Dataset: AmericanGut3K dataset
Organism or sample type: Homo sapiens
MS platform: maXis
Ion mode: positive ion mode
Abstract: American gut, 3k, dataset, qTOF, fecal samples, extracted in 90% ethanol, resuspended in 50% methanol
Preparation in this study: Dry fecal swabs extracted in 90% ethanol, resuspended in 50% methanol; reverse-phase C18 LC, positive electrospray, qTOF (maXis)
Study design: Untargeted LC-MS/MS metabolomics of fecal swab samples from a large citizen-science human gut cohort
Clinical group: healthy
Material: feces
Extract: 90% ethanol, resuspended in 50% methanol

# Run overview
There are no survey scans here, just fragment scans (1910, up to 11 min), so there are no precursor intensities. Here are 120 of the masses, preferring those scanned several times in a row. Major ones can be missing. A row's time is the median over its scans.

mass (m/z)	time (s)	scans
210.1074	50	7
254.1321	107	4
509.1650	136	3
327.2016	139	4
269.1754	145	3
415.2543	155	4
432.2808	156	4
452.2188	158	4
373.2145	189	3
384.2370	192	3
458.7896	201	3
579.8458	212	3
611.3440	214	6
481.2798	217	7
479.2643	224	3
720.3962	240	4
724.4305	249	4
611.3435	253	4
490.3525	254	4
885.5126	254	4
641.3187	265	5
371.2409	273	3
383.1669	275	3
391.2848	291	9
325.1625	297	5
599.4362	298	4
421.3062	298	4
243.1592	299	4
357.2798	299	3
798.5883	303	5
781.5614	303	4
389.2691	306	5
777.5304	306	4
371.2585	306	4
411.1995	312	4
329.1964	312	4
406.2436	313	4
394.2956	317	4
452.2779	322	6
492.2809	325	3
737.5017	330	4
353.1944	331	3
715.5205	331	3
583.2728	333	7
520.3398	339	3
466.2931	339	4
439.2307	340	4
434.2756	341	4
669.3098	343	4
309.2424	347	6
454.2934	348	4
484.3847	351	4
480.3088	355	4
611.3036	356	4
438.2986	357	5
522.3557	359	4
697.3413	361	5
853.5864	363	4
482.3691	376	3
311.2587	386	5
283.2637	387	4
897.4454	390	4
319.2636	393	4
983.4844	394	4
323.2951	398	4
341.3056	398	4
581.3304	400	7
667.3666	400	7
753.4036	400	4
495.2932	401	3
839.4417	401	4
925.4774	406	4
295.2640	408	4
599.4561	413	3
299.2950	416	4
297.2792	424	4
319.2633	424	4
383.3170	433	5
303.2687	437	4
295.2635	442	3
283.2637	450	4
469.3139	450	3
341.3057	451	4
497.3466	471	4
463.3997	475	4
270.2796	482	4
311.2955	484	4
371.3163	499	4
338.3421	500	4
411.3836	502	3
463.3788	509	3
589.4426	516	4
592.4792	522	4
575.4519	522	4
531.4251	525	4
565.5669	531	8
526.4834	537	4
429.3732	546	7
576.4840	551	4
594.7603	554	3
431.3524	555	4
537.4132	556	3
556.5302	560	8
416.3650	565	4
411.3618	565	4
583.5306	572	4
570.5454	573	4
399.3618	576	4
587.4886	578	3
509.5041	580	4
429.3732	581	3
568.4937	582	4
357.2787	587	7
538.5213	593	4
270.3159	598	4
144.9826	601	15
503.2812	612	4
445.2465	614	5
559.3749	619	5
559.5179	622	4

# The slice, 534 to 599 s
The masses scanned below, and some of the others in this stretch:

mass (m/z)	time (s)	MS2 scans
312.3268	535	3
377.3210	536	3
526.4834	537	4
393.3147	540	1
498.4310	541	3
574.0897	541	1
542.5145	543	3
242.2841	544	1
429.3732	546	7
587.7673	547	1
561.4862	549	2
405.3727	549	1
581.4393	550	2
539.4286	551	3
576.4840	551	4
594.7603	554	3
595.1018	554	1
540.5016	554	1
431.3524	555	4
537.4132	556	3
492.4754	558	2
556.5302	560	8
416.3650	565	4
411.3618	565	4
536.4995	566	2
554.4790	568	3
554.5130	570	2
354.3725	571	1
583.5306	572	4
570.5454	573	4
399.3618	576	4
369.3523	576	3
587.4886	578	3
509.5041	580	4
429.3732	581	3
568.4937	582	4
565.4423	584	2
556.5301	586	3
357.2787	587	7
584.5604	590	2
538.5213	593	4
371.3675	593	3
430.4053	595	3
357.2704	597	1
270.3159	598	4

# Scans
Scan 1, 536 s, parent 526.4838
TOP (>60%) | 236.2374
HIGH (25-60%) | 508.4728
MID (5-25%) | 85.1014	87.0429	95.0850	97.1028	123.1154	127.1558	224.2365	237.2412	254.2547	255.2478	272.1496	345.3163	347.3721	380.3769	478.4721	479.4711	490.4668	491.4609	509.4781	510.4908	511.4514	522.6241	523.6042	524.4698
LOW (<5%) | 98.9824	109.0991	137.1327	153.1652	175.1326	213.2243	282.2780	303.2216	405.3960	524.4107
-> The ion is C32H64NO4+.
Peaks:
  m/z 85.1014 C6H13+
  m/z 95.0850 C7H11+
  m/z 137.1327 C10H17+
  m/z 175.1326 C9H19O3+
  m/z 224.2365 C15H30N+
  m/z 236.2374 C16H30N+
  m/z 508.4728 C32H62NO3+ loss of H2O

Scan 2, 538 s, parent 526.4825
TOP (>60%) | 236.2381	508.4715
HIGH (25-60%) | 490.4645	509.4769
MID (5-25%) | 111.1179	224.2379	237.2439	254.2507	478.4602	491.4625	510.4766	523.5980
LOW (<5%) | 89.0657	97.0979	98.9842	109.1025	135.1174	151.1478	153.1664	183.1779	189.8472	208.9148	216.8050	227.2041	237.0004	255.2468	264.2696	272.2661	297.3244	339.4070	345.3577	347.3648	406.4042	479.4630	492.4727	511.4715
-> The ion is C32H64NO4+.
Peaks:
  m/z 224.2379 C15H30N+
  m/z 236.2381 C16H30N+
  m/z 508.4715 C32H62NO3+ loss of H2O

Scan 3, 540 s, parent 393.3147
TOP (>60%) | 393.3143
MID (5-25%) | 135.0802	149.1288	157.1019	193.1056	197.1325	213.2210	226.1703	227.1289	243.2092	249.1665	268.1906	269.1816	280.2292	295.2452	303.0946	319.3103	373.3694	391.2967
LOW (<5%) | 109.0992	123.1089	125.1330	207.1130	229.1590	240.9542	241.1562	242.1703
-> Best ion formula, uncertain: C28H41O+. A better scan would help confirm this.

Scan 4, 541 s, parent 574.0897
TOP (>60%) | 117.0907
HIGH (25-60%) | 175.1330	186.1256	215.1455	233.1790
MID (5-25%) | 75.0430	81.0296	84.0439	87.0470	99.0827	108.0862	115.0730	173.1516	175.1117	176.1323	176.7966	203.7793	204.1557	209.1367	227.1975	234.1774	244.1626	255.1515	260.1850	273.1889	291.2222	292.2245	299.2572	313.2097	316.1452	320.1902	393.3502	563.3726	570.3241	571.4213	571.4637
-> By mass alone: 117.0907 C6H13O2+, 84.0439 C4H6NO+.

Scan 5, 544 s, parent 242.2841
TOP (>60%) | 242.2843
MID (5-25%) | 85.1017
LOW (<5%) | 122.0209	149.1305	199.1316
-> The ion is C16H36N+. Likely class: Organonitrogen compounds.
Peaks:
  m/z 85.1017 C6H13+
  m/z 242.2843 precursor

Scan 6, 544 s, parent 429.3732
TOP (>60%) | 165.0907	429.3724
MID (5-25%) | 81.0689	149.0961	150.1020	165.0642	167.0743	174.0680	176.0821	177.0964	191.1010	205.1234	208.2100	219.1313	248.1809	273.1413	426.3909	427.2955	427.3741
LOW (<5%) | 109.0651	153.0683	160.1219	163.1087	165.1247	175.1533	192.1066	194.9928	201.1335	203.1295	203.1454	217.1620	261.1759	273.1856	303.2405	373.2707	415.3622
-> The ion is C29H49O2+.
Peaks:
  m/z 109.0651 C7H9O+
  m/z 149.0961 C10H13O+
  m/z 165.0907 C10H13O2+
  m/z 205.1234 C13H17O2+
  m/z 273.1856 C18H25O2+
  m/z 429.3724 precursor

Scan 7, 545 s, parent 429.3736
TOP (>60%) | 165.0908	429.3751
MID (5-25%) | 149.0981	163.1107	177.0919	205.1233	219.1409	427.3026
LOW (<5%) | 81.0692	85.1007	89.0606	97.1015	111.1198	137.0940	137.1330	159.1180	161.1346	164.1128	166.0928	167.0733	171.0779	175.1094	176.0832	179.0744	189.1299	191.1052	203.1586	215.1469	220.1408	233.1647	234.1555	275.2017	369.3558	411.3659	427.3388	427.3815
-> The ion is C29H49O2+.
Peaks:
  m/z 165.0908 C10H13O2+
  m/z 177.0919 C11H13O2+
  m/z 205.1233 C13H17O2+
  m/z 275.2017 C18H27O2+
  m/z 429.3751 precursor

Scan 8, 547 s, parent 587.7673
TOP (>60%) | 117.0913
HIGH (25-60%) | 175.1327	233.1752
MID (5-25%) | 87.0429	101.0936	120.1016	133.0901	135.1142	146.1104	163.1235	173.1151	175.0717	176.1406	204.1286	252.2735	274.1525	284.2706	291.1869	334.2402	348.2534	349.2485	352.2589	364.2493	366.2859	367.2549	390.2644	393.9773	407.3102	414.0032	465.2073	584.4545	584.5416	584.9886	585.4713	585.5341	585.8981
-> By mass alone: 163.1235 C10H15N2+, 120.1016 C5H14NO2+, 117.0913 C6H13O2+.

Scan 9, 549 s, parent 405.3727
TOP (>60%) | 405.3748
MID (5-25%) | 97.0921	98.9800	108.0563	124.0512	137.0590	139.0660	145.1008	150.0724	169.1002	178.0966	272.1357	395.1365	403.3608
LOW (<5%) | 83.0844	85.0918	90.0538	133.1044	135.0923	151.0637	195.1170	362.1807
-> Best ion formula, uncertain: C27H49O2+. A better scan would help confirm this.

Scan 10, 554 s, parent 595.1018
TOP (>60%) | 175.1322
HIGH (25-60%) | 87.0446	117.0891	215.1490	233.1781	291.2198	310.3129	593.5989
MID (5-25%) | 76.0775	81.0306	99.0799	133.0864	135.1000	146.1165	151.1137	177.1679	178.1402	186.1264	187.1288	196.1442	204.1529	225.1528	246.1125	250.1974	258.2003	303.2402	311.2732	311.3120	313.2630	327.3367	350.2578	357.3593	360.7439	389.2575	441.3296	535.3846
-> By mass alone: 133.0864 C6H13O3+, 87.0446 C4H7O2+.

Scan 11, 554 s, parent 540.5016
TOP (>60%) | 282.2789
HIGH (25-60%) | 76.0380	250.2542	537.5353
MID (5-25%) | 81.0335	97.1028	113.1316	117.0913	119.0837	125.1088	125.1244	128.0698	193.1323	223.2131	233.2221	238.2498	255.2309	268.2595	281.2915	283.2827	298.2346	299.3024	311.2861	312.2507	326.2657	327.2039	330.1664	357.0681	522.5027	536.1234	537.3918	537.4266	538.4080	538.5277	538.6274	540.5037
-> By mass alone: 117.0913 C6H13O2+, 81.0335 C5H5O+.

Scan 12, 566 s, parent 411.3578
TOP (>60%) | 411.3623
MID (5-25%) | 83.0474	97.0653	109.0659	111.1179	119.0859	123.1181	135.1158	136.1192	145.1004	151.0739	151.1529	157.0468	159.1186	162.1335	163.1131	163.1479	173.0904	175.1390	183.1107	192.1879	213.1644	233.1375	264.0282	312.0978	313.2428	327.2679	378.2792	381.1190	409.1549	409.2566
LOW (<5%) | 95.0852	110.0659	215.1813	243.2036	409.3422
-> By mass alone: 163.1479 C12H19+, 119.0859 C9H11+, 97.0653 C6H9O+, 95.0852 C7H11+.

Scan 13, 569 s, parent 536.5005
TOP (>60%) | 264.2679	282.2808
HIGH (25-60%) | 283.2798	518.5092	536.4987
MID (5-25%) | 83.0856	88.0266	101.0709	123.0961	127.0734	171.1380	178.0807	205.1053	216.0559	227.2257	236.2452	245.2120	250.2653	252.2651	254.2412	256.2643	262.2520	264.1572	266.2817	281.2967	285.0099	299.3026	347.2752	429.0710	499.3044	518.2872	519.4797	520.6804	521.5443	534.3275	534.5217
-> By mass alone: 171.1380 C10H19O2+, 101.0709 C4H9N2O+, 83.0856 C6H11+.

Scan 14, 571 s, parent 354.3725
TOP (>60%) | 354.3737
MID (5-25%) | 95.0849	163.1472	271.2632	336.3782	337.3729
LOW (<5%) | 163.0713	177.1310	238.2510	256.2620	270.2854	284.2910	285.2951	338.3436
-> Best ion formula, uncertain: C23H48NO+. A better scan would help confirm this.

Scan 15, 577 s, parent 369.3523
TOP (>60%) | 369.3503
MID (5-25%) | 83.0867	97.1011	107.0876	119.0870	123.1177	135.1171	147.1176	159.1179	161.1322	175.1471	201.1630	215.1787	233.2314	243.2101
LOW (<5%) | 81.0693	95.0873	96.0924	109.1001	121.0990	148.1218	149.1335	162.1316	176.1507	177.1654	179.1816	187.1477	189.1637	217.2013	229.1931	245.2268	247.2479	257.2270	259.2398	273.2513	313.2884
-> The ion is C27H45+.
Peaks:
  m/z 81.0693 C6H9+
  m/z 97.1011 C7H13+
  m/z 123.1177 C9H15+
  m/z 135.1171 C10H15+
  m/z 147.1176 C11H15+
  m/z 149.1335 C11H17+
  m/z 159.1179 C12H15+
  m/z 161.1322 C12H17+
  m/z 187.1477 C14H19+
  m/z 189.1637 C14H21+
  m/z 201.1630 C15H21+
  m/z 215.1787 C16H23+
  m/z 243.2101 C18H27+
  m/z 245.2268 C18H29+
  m/z 257.2270 C19H29+
  m/z 313.2884 C23H37+ loss of C4H8
  m/z 369.3503 precursor

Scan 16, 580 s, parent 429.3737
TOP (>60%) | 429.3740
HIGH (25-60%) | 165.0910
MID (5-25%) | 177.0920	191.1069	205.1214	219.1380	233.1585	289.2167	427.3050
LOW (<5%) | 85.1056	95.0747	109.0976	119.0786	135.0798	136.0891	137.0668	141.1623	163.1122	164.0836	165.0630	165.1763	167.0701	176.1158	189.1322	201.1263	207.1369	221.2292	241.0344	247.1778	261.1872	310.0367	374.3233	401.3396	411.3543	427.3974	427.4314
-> The ion is C29H49O2+.
Peaks:
  m/z 135.0798 C9H11O+
  m/z 163.1122 C11H15O+
  m/z 165.0910 C10H13O2+
  m/z 177.0920 C11H13O2+
  m/z 191.1069 C12H15O2+
  m/z 205.1214 C13H17O2+
  m/z 219.1380 C14H19O2+
  m/z 289.2167 C19H29O2+
  m/z 429.3740 precursor

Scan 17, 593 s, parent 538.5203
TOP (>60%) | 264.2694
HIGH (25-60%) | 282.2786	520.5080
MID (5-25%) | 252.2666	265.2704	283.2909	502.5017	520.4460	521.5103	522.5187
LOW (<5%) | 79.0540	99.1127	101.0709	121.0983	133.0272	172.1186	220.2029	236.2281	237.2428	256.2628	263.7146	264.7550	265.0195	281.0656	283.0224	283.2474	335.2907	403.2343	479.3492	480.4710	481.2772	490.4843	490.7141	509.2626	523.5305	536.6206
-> Level 3: Cer 18:1;O2/16:0 | C34H67NO3 | [M+H]+. Double-bond positions are not determined.
Peaks:
  m/z 264.2694 C18H34N+
  m/z 282.2786 C18H36NO+
  m/z 520.5080 C34H66NO2+ loss of H2O

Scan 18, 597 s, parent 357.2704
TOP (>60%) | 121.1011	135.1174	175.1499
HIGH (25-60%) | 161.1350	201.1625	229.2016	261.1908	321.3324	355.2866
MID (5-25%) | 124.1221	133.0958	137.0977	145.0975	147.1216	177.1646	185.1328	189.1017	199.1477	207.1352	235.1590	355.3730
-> By mass alone: 145.0975 C6H13N2O2+, 135.1174 C10H15+, 121.1011 C9H13+.

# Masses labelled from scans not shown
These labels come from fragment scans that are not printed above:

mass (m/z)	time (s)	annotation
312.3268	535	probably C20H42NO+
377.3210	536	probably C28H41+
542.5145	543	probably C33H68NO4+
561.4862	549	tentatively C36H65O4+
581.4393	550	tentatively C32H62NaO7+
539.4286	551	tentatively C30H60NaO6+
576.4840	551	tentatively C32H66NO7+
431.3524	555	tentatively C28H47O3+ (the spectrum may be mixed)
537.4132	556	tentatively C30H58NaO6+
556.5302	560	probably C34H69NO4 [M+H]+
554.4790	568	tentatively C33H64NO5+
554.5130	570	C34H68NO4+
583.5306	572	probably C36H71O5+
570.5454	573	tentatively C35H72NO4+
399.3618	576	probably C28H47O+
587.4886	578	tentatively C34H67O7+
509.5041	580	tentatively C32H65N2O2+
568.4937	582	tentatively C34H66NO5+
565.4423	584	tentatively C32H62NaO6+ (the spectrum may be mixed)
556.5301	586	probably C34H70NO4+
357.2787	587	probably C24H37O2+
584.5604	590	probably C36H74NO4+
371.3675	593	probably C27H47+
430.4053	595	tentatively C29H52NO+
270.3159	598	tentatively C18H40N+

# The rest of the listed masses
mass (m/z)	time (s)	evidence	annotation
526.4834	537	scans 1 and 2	C32H64NO4+
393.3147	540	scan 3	tentatively C28H41O+
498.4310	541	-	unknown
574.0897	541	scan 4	unknown
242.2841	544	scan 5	C16H36N+
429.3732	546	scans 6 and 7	C29H49O2+
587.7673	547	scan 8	unknown
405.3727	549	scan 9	tentatively C27H49O2+
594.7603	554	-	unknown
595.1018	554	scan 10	unknown
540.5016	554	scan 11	unknown
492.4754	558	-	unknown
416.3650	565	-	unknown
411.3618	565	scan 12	unknown
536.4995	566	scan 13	unknown
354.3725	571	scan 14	tentatively C23H48NO+
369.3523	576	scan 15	C27H45+
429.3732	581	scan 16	C29H49O2+
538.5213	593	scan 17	Cer 18:1;O2/16:0, C34H67NO3 [M+H]+
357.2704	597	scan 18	unknown